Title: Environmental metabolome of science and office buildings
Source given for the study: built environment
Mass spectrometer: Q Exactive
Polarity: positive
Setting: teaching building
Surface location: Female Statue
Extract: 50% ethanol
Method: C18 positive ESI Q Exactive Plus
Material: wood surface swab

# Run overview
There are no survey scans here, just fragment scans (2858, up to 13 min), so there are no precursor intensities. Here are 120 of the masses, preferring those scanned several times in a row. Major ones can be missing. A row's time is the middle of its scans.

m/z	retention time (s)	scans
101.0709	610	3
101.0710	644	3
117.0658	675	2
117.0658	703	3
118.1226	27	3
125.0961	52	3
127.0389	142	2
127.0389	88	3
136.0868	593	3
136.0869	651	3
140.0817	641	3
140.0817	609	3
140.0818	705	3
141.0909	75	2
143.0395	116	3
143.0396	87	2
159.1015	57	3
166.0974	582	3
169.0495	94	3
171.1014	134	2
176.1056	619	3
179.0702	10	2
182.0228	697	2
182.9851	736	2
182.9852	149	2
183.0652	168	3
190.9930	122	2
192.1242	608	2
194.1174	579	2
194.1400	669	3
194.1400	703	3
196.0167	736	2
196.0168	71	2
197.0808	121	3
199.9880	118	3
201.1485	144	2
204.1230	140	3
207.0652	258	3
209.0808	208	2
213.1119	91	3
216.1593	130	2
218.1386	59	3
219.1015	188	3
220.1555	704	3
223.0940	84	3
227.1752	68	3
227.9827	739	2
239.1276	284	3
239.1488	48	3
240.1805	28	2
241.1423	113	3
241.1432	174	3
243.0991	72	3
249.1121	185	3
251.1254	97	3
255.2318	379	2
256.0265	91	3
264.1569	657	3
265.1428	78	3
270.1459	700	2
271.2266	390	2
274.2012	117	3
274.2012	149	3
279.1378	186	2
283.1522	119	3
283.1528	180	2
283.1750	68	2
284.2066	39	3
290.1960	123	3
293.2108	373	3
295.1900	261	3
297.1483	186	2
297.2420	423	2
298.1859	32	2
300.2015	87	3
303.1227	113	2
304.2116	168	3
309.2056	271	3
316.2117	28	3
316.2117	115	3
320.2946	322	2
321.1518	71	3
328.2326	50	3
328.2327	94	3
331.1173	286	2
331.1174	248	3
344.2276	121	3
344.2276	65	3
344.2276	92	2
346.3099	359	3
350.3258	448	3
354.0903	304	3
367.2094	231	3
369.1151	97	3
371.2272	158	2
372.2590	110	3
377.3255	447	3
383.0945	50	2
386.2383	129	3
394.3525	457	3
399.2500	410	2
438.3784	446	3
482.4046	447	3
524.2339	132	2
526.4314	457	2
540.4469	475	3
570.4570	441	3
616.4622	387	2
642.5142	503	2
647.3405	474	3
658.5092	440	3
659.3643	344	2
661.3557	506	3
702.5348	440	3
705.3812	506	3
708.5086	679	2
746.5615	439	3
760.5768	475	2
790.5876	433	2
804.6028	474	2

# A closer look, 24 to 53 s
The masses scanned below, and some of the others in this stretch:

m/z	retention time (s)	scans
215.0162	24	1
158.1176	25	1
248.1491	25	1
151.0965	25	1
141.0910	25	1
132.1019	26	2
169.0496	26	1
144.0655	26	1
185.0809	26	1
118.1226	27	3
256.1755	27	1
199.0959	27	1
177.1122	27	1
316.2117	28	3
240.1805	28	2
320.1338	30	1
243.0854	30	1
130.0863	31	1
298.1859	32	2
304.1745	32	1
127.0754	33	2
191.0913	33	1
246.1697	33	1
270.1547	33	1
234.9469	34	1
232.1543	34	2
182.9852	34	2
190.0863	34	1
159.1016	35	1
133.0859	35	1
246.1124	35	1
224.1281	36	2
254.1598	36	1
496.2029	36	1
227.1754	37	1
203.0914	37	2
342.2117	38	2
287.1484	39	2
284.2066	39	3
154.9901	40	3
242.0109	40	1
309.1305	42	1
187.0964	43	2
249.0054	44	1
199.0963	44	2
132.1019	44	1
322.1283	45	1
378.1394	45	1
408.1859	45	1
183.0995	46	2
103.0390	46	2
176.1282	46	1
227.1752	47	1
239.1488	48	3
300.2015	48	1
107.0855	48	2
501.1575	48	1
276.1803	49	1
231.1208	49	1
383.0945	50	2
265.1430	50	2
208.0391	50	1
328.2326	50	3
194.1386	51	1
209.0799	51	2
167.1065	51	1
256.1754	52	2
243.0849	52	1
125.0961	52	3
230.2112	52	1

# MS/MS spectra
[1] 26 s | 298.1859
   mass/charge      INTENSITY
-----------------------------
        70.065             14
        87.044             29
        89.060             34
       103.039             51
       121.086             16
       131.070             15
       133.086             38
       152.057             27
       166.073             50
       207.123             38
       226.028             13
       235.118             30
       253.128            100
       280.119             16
Likely formula C12H24O7 ([M+NH4]+, ion C12H28NO7+). This scan alone may not settle the call. (p = 0.89).
Peak assignments:
253.128: C10H21O7+ loss of C2H7N
235.118: C10H19O6+
207.123: C9H19O5+ loss of C3H9NO2
133.086: C6H13O3+ loss of C6H15NO4
131.070: C6H11O3+
121.086: C5H13O3+ loss of C7H15NO4
103.039: C4H7O3+
89.060: C4H9O2+
87.044: C4H7O2+
Possible structures for C12H24O7 [M+NH4]+ (probability):
0.43 CCOC(=O)COCCOCCOCCOCCO
0.57 not listed

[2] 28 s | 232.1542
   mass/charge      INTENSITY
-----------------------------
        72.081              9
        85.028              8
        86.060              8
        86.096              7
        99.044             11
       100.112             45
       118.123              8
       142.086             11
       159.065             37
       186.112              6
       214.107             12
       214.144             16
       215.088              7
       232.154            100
Ion formula C11H22NO4+; adduct and structure open. (p = 0.99).
Peak assignments:
232.154: C11H22NO4+ precursor
214.144: C11H20NO3+ loss of H2O
186.112: C9H16NO3+ loss of C2H6O
159.065: C7H11O4+ loss of C4H11N
142.086: C7H12NO2+ loss of C4H10O2
118.123: C6H16NO+ loss of C5H6O3
100.112: C6H14N+ loss of C5H8O4
99.044: C5H7O2+ loss of C6H15NO2
86.096: C5H12N+ loss of C6H10O4
86.060: C4H8NO+ loss of C7H14O3
85.028: C4H5O2+ loss of C7H17NO2
72.081: C4H10N+ loss of C7H12O4

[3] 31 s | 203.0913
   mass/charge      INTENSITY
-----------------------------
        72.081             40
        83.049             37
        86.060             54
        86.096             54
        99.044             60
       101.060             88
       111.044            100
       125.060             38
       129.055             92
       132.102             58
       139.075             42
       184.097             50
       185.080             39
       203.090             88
Precursor loses H2O to 185.080, CH2O2 + H2O to 139.075. Small ions: 139.075 C8H11O2+, 129.055 C6H9O3+, 125.060 C7H9O2+, 111.044 C6H7O2+, 101.060 C5H9O2+, 99.044 C5H7O2+, 86.060 C4H8NO+, 83.049 C5H7O+, 72.081 C4H10N+.

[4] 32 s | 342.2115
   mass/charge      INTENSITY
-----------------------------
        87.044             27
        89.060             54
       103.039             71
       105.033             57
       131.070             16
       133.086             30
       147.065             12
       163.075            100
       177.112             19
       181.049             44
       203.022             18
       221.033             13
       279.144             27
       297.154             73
Likely formula C14H28O8 ([M+NH4]+, ion C14H32NO8+). (p = 0.86).
Peak assignments:
297.154: C12H25O8+ loss of C2H7N
279.144: C12H23O7+
181.049: C9H9O4+
177.112: C8H17O4+ loss of C6H15NO4
163.075: C10H11O2+
147.065: C6H11O4+
133.086: C6H13O3+
131.070: C6H11O3+
105.033: C7H5O+
103.039: C4H7O3+
89.060: C4H9O2+
87.044: C4H7O2+
Possible structures for C14H28O8 [M+NH4]+ (probability):
0.12 CCOC(=O)COCCOCCOCCOCCOCCO
0.88 not listed

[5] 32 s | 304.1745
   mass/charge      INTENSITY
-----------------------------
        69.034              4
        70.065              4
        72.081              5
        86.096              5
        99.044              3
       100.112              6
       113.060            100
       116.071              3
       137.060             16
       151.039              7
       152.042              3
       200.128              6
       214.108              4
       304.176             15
Tentatively C=C(C)C(=O)OCCOCCOCCOC(=O)C(=C)C (C14H22O6, [M+NH4]+). (p = 0.61).
Peak assignments:
304.176: C14H26NO6+ precursor
214.108: C10H16NO4+ loss of C4H10O2
200.128: C10H18NO3+ loss of C4H8O3
151.039: C8H7O3+
137.060: C8H9O2+
113.060: C6H9O2+ loss of C8H17NO4
Possible structures for C14H22O6 [M+NH4]+ (probability):
0.61 C=C(C)C(=O)OCCOCCOCCOC(=O)C(=C)C
0.03 9,10-dihydro-(6R,11R,12R,14R)-colletodiol, CC1CC(O)C(O)CCC(=O)OC(C)CC=CC(=O)O1
0.03 8-[2-(2-methylprop-2-enoyloxy)ethoxy]-8-oxooctanoic acid, C=C(C)C(=O)OCCOC(=O)CCCCCCC(=O)O
0.33 not listed

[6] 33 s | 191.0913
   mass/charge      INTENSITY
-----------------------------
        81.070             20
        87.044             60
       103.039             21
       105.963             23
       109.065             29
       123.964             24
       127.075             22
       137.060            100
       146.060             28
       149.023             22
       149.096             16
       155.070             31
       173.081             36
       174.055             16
Ion formula C8H15O5+; adduct and structure open. (p = 0.99).
Peak assignments:
173.081: C8H13O4+ loss of H2O
155.070: C8H11O3+ loss of 2 H2O
137.060: C8H9O2+ loss of 3 H2O
127.075: C7H11O2+ loss of CH2O2 + H2O
109.065: C7H9O+
103.039: C4H7O3+ loss of C4H8O2
87.044: C4H7O2+ loss of C4H8O3
81.070: C6H9+ loss of C2H6O5

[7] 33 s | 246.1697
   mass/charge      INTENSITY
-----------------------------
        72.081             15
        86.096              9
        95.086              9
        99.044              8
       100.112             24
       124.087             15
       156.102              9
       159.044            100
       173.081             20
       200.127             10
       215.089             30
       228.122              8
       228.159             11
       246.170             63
Ion formula C12H24NO4+; adduct and structure open.

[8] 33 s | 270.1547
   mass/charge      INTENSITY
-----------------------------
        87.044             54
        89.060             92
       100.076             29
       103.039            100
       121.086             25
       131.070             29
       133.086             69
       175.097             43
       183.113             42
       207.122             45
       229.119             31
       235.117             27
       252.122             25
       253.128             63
Tentative composition C10H24NO7+. (p = 0.83).
Peak assignments:
253.128: C10H21O7+ loss of NH3
235.117: C10H19O6+ loss of H2O + NH3
207.122: C9H19O5+ loss of CH5NO2
175.097: C8H15O4+
133.086: C6H13O3+ loss of C4H11NO4
131.070: C6H11O3+
121.086: C5H13O3+ loss of C5H11NO4
103.039: C4H7O3+
100.076: C5H10NO+
89.060: C4H9O2+ loss of C6H15NO5
87.044: C4H7O2+

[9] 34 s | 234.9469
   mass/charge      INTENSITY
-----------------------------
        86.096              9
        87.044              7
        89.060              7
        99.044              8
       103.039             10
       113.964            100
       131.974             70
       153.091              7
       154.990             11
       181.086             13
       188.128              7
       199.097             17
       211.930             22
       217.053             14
Likely iron adduct ion: FeC4H7N2O4S+. (p = 0.63)

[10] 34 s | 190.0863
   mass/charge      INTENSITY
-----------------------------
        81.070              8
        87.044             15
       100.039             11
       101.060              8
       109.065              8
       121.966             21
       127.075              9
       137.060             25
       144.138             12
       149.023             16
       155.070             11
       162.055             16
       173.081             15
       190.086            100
Tentative composition C11H12NO2+.

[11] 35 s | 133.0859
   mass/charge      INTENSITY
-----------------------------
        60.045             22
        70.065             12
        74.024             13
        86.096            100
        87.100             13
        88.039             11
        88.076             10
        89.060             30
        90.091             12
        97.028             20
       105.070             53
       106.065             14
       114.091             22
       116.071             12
Small ions: 89.060 C4H9O2+, 88.076 C4H10NO+, 88.039 C3H6NO2+, 74.024 C2H4NO2+, 70.065 C4H8N+, 60.045 C2H6NO+.

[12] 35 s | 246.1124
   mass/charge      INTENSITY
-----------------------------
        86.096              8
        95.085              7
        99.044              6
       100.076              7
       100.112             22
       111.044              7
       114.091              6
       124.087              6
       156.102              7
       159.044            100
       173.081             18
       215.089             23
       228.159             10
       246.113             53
Tentative composition C14H16NO3+. This spectrum alone may not be enough to confirm it. (p = 0.54).
Peak assignments:
246.113: C14H16NO3+ precursor
159.044: C10H7O2+ loss of C4H9NO
114.091: C6H12NO+ loss of C8H4O2
111.044: C6H7O2+ loss of C8H9NO
100.076: C5H10NO+ loss of C9H6O2
99.044: C5H7O2+ loss of C9H9NO
95.085: C7H11+ loss of C7H5NO3

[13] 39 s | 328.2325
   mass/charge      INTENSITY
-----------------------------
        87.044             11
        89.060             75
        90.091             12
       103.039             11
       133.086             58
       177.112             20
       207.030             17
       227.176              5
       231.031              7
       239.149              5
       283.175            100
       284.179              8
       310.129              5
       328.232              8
Likely formula C14H30O7 ([M+NH4]+, ion C14H34NO7+). (p = 0.88).
Peak assignments:
328.232: C14H34NO7+ precursor
283.175: C12H27O7+ loss of C2H7N
239.149: C10H23O6+ loss of C4H11NO
177.112: C8H17O4+
133.086: C6H13O3+
103.039: C4H7O3+
89.060: C4H9O2+
87.044: C4H7O2+
Possible structures for C14H30O7 [M+NH4]+ (probability):
0.12 CCOCCOCCOCCOCCOCCOCCO
0.03 CCC(O)COCCOCCOCCOCCOCCO
0.85 not listed

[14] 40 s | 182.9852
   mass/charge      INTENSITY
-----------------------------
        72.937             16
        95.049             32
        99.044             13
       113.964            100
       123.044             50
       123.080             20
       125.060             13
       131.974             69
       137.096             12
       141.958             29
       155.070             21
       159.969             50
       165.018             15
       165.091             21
Likely iron adduct ion: FeC5H7N2O2+. (p = 0.88)

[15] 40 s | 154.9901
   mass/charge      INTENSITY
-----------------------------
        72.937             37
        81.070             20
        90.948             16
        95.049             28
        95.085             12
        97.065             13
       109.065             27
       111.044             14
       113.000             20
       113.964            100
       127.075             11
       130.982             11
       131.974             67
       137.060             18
Likely iron adduct ion: FeC4H7N2O+. (p = 0.89)

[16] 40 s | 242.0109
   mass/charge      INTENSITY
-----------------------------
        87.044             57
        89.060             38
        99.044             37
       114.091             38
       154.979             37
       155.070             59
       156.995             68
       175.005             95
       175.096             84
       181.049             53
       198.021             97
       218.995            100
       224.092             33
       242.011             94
Likely iron adduct ion: FeC8H12NO4+. (p = 0.80)

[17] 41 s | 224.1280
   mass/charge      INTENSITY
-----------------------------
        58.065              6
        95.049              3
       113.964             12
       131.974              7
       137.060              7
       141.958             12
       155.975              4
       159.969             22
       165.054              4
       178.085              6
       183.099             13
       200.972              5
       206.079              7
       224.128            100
Tentative composition C12H18NO3+.

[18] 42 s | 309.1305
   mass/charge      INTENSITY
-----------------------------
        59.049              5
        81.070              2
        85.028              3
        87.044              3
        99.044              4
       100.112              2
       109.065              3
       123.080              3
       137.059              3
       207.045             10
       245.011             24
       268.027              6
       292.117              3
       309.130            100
Tentative composition C14H22NaO6+. This ion alone may not settle the call.

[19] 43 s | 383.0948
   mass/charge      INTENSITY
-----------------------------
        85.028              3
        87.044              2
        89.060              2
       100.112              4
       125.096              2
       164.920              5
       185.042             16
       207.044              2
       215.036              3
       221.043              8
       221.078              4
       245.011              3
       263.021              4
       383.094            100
Likely formula C15H20O10 ([M+Na]+, ion C15H20NaO10+). (p = 0.75).
Peak assignments:
383.094: C15H20NaO10+ precursor
221.078: C10H14NaO4+ loss of C5H6O6
221.043: C9H10NaO5+ loss of C6H10O5
185.042: C6H10NaO5+ loss of C9H10O5
125.096: C8H13O+
89.060: C4H9O2+
87.044: C4H7O2+
85.028: C4H5O2+

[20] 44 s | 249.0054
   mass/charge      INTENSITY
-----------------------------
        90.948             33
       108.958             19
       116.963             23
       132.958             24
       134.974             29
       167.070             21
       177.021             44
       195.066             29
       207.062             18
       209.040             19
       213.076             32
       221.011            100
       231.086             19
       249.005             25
Likely iron adduct ion: FeC7H13O6+. (p = 0.65)

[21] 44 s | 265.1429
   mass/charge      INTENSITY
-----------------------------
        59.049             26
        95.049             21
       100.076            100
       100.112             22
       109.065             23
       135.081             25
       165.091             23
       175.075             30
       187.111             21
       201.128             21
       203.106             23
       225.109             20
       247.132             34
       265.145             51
Likely formula C15H20O4 ([M+H]+, ion C15H21O4+). (p = 1.00).
Peak assignments:
265.145: C15H21O4+ precursor
247.132: C15H19O3+ loss of H2O
203.106: C13H15O2+ loss of C2H6O2
201.128: C14H17O+ loss of CH2O2 + H2O
187.111: C13H15O+ loss of C2H6O3
175.075: C11H11O2+ loss of C4H10O2
165.091: C10H13O2+ loss of C5H8O2
135.081: C9H11O+ loss of C6H10O3
109.065: C7H9O+ loss of C8H12O3
95.049: C6H7O+ loss of C9H14O3
59.049: C3H7O+

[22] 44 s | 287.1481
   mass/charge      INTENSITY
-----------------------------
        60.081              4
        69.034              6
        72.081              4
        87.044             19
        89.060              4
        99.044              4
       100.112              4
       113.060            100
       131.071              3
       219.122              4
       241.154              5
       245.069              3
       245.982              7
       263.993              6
Likely formula C14H22O6 ([M+H]+, ion C14H23O6+). (p = 0.72).
Peak assignments:
113.060: C6H9O2+ loss of C8H14O4
89.060: C4H9O2+ loss of C10H14O4
87.044: C4H7O2+
69.034: C4H5O+
Possible structures for C14H22O6 [M+H]+ (probability):
0.53 C=C(C)C(=O)OCCOCCOCCOC(=O)C(=C)C
0.47 not listed

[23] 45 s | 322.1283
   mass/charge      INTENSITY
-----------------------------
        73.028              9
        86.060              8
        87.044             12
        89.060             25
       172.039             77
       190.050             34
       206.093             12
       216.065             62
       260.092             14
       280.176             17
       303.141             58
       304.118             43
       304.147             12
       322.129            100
Likely formula C16H19NO6 ([M+H]+, ion C16H20NO6+). (p = 0.93).
Peak assignments:
322.129: C16H20NO6+ precursor
304.118: C16H18NO5+ loss of H2O
260.092: C14H14NO4+ loss of C2H6O2
216.065: C12H10NO3+ loss of C4H10O3
206.093: C12H14O3+•
190.050: C10H8NO3+ loss of C6H12O3
172.039: C10H6NO2+ loss of C6H14O4
89.060: C4H9O2+
87.044: C4H7O2+
86.060: C4H8NO+
73.028: C3H5O2+

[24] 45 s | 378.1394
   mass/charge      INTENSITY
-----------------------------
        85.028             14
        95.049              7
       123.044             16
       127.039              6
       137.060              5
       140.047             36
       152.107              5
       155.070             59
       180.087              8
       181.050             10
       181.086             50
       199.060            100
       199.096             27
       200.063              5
Elutes with scan 19, and the two masses fit one molecule, C15H20O10, as [M+Na]+ there and [M+NH4]+ here. Glucosyringic acid, COc1cc(C(=O)O)cc(OC)c1OC1OC(CO)C(O)C(O)C1O or a close isomer (C15H20O10, [M+NH4]+). (p = 0.94).
Peak assignments:
199.096: C10H15O4+ loss of C5H9NO6
199.060: C9H11O5+ loss of C6H13NO5
181.086: C10H13O3+ loss of C5H11NO7
181.050: C9H9O4+ loss of C6H15NO6
180.087: C6H14NO5+ loss of C9H10O5
155.070: C8H11O3+
152.107: C9H14NO+
140.047: C7H8O3+•
137.060: C8H9O2+
127.039: C6H7O3+
123.044: C7H7O2+
95.049: C6H7O+
85.028: C4H5O2+
Possible structures for C15H20O10 [M+NH4]+ (probability):
0.35 Glucosyringic acid, COc1cc(C(=O)O)cc(OC)c1OC1OC(CO)C(O)C(O)C1O
0.18 Benzoic acid + 1O, 2MeO, O-Hex, COc1cc(C(=O)OC2OC(CO)C(O)C(O)C2O)cc(OC)c1O
0.47 not listed

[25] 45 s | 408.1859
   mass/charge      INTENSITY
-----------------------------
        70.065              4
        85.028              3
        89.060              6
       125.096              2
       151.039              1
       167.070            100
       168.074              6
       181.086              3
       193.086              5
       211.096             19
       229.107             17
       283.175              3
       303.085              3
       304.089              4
[M+NH4]+ of C17H26O10; a weak lead is COc1cc(CC(O)CO)cc(OC)c1OC1OC(CO)C(O)C(O)C1O or something close to it. (p = 0.52).
Peak assignments:
229.107: C11H17O5+ loss of C6H13NO5
211.096: C11H15O4+ loss of C6H15NO6
193.086: C11H13O3+
167.070: C9H11O3+
89.060: C4H9O2+

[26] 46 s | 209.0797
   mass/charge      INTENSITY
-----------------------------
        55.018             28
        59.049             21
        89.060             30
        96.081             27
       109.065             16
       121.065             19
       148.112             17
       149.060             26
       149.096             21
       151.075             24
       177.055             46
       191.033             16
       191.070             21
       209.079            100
Precursor loses H2O to 191.070, CH4O to 177.055, C2H4O2 to 149.060. Small ions: 151.075 C9H11O2+, 149.096 C10H13O+, 121.065 C8H9O+, 109.065 C7H9O+, 89.060 C4H9O2+, 59.049 C3H7O+, 55.018 C3H3O+.

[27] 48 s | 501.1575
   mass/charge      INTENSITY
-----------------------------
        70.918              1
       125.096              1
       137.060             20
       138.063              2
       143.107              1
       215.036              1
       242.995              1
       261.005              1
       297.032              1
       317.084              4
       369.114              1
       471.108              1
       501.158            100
[M+Na]+ of C20H30O13; a weak lead is Kelampayoside A, COc1cc(OC2OC(COC3OCC(O)(CO)C3O)C(O)C(O)C2O)cc(OC)c1OC or something close to it. (p = 0.60).
Peak assignments:
501.158: C20H30NaO13+ precursor
369.114: C15H22NaO9+ loss of C5H8O4
317.084: C11H18NaO9+ loss of C9H12O4
143.107: C8H15O2+
137.060: C8H9O2+
125.096: C8H13O+
Possible structures for C20H30O13 [M+Na]+ (probability):
0.10 Kelampayoside A, COc1cc(OC2OC(COC3OCC(O)(CO)C3O)C(O)C(O)C2O)cc(OC)c1OC
0.05 COc1cc(OC2OC(COC3OCC(O)C(O)C3O)C(O)C(O)C2O)cc(OC)c1OC
0.85 not listed

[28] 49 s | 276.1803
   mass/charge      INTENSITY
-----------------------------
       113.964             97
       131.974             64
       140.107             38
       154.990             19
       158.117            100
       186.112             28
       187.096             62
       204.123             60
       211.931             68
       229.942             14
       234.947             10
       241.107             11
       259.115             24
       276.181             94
Likely formula C13H25NO5 ([M+H]+, ion C13H26NO5+).

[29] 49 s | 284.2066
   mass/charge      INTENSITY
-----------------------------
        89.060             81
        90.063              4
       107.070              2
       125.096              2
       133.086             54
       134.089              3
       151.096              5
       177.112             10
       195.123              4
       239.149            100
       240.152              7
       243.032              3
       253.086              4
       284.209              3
Tentatively 3,6,9,12,15-Pentaoxaheptadecan-1-ol, CCOCCOCCOCCOCCOCCO (C12H26O6, [M+NH4]+). (p = 0.55).
Peak assignments:
284.209: C12H30NO6+ precursor
239.149: C10H23O6+ loss of C2H7N
151.096: C6H15O4+ loss of C6H15NO2
133.086: C6H13O3+
89.060: C4H9O2+
Possible structures for C12H26O6 [M+NH4]+ (probability):
0.55 3,6,9,12,15-Pentaoxaheptadecan-1-ol, CCOCCOCCOCCOCCOCCO
0.45 not listed

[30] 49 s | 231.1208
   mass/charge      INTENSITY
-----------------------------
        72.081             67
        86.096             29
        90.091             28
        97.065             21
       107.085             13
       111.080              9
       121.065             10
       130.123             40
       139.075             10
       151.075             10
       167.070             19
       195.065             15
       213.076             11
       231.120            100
Small ions: 111.080 C7H11O+, 107.085 C8H11+, 97.065 C6H9O+, 90.091 C4H12NO+, 86.096 C5H12N+, 72.081 C4H10N+.

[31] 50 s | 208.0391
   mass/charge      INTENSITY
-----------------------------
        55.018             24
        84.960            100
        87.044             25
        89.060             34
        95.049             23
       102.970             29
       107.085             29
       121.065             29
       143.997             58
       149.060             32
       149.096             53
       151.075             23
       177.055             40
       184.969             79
Small ions: 89.060 C4H9O2+, 87.044 C4H7O2+, 55.018 C3H3O+.

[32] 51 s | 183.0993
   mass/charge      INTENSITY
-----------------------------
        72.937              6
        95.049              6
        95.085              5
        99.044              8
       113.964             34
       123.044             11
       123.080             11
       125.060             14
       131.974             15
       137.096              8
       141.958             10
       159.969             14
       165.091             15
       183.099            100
Tentative composition C6H11N6O+. This scan alone may not settle the call.

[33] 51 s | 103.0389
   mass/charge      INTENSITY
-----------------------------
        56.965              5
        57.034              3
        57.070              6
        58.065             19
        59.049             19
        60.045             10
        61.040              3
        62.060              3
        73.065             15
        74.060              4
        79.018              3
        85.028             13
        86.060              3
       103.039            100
Likely formula C4H6O3 ([M+H]+, ion C4H7O3+).

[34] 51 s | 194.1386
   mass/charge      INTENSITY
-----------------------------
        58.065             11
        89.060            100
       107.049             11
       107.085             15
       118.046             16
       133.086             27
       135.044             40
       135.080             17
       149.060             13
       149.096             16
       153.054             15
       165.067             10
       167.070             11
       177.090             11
Ion formula C8H20NO4+; adduct and structure open.

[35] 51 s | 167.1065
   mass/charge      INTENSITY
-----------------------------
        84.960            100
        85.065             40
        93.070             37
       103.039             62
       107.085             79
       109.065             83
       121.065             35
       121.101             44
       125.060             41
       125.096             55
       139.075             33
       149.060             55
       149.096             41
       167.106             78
Ion formula C10H15O2+; adduct and structure open. (p = 1.00).
Peak assignments:
167.106: C10H15O2+ precursor
149.096: C10H13O+ loss of H2O
139.075: C8H11O2+ loss of C2H4
125.096: C8H13O+ loss of C2H2O
125.060: C7H9O2+ loss of C3H6
121.101: C9H13+ loss of CH2O2
121.065: C8H9O+ loss of C2H6O
109.065: C7H9O+ loss of C3H6O
107.085: C8H11+ loss of C2H4O2
93.070: C7H9+ loss of C3H6O2
85.065: C5H9O+ loss of C5H6O

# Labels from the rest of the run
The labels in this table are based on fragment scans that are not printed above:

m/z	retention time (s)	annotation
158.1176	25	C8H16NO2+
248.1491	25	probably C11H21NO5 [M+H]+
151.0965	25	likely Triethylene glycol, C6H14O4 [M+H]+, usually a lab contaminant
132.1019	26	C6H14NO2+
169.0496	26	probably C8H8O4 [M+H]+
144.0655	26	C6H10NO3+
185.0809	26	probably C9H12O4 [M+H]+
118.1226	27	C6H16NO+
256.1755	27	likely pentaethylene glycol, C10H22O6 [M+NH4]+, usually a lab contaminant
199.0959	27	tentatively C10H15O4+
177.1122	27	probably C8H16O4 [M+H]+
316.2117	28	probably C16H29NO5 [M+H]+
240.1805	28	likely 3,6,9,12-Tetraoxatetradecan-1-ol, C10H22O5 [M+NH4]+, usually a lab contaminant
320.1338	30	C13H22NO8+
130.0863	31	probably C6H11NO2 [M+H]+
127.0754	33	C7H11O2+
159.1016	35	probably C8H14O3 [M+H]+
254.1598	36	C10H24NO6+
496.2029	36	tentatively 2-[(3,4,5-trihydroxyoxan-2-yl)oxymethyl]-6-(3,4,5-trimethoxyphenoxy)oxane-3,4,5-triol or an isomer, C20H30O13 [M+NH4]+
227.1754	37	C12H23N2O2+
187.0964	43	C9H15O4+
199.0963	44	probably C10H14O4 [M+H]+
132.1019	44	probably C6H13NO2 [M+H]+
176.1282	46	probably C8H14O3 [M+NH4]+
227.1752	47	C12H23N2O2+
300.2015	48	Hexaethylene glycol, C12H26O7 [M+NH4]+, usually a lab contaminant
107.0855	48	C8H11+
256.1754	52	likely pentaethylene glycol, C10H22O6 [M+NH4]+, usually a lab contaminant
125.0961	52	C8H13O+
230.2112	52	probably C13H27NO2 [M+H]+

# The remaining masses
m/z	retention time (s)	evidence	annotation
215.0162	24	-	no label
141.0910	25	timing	probably [M+H-2H2O]+ of the molecule that gives 177.1122 (C8H16O4)
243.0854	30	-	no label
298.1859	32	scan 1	probably C12H24O7 [M+NH4]+
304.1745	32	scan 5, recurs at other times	tentatively C=C(C)C(=O)OCCOCCOCCOC(=O)C(=C)C, C14H22O6 [M+NH4]+, usually a lab contaminant (perhaps background, or a peak's tail)
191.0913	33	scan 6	C8H15O5+
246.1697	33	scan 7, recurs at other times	probably C12H24NO4+ (perhaps background, or a peak's tail)
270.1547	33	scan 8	tentatively C10H24NO7+
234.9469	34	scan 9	probably an iron adduct ion
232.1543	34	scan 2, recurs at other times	C11H22NO4+ (perhaps background, or a peak's tail)
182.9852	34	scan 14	probably an iron adduct ion
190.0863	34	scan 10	tentatively C11H12NO2+
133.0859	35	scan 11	no label
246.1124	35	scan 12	tentatively C14H16NO3+
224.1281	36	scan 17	tentatively C12H18NO3+
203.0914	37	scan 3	no label
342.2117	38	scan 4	probably C14H28O8 [M+NH4]+
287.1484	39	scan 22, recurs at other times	probably C14H22O6 [M+H]+ (perhaps background, or a peak's tail)
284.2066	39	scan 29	tentatively 3,6,9,12,15-Pentaoxaheptadecan-1-ol, C12H26O6 [M+NH4]+, usually a lab contaminant
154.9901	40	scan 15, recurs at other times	probably an iron adduct ion (perhaps background, or a peak's tail)
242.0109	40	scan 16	probably an iron adduct ion
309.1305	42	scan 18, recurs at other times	tentatively C14H22NaO6+ (perhaps background, or a peak's tail)
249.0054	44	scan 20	probably an iron adduct ion
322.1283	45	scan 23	probably C16H19NO6 [M+H]+
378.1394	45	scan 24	Glucosyringic acid or an isomer, C15H20O10 [M+NH4]+
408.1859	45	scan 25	tentatively COc1cc(CC(O)CO)cc(OC)c1OC1OC(CO)C(O)C(O)C1O or an isomer, C17H26O10 [M+NH4]+
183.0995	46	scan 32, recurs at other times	tentatively C6H11N6O+ (perhaps background, or a peak's tail)
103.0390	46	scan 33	probably C4H6O3 [M+H]+
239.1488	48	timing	probably [M+H]+ of the molecule that gives 256.1754 (likely pentaethylene glycol), usually a lab contaminant
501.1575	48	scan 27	tentatively Kelampayoside A or an isomer, C20H30O13 [M+Na]+
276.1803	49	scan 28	probably C13H25NO5 [M+H]+
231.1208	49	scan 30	no label
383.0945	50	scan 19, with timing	probably [M+Na]+ of the molecule that gives 378.1394 (Glucosyringic acid or an isomer)
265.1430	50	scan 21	probably C15H20O4 [M+H]+
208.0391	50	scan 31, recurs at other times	no label (perhaps background, or a peak's tail)
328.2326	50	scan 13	probably C14H30O7 [M+NH4]+
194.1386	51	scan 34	probably C8H20NO4+
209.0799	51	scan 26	no label
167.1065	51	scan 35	C10H15O2+
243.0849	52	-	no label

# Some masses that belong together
- At 27 s, 2 masses probably come from one molecule, C8H16O4: 177.1122 [M+H]+ and 141.0910 [M+H-2H2O]+.
- At 45 s, 2 masses probably come from one molecule, Glucosyringic acid or an isomer (C15H20O10): 378.1394 [M+NH4]+ and 383.0945 [M+Na]+.
- At 52 s, 2 masses probably come from one molecule, likely pentaethylene glycol (C10H22O6), usually a lab contaminant: 256.1754 [M+NH4]+ and 239.1488 [M+H]+.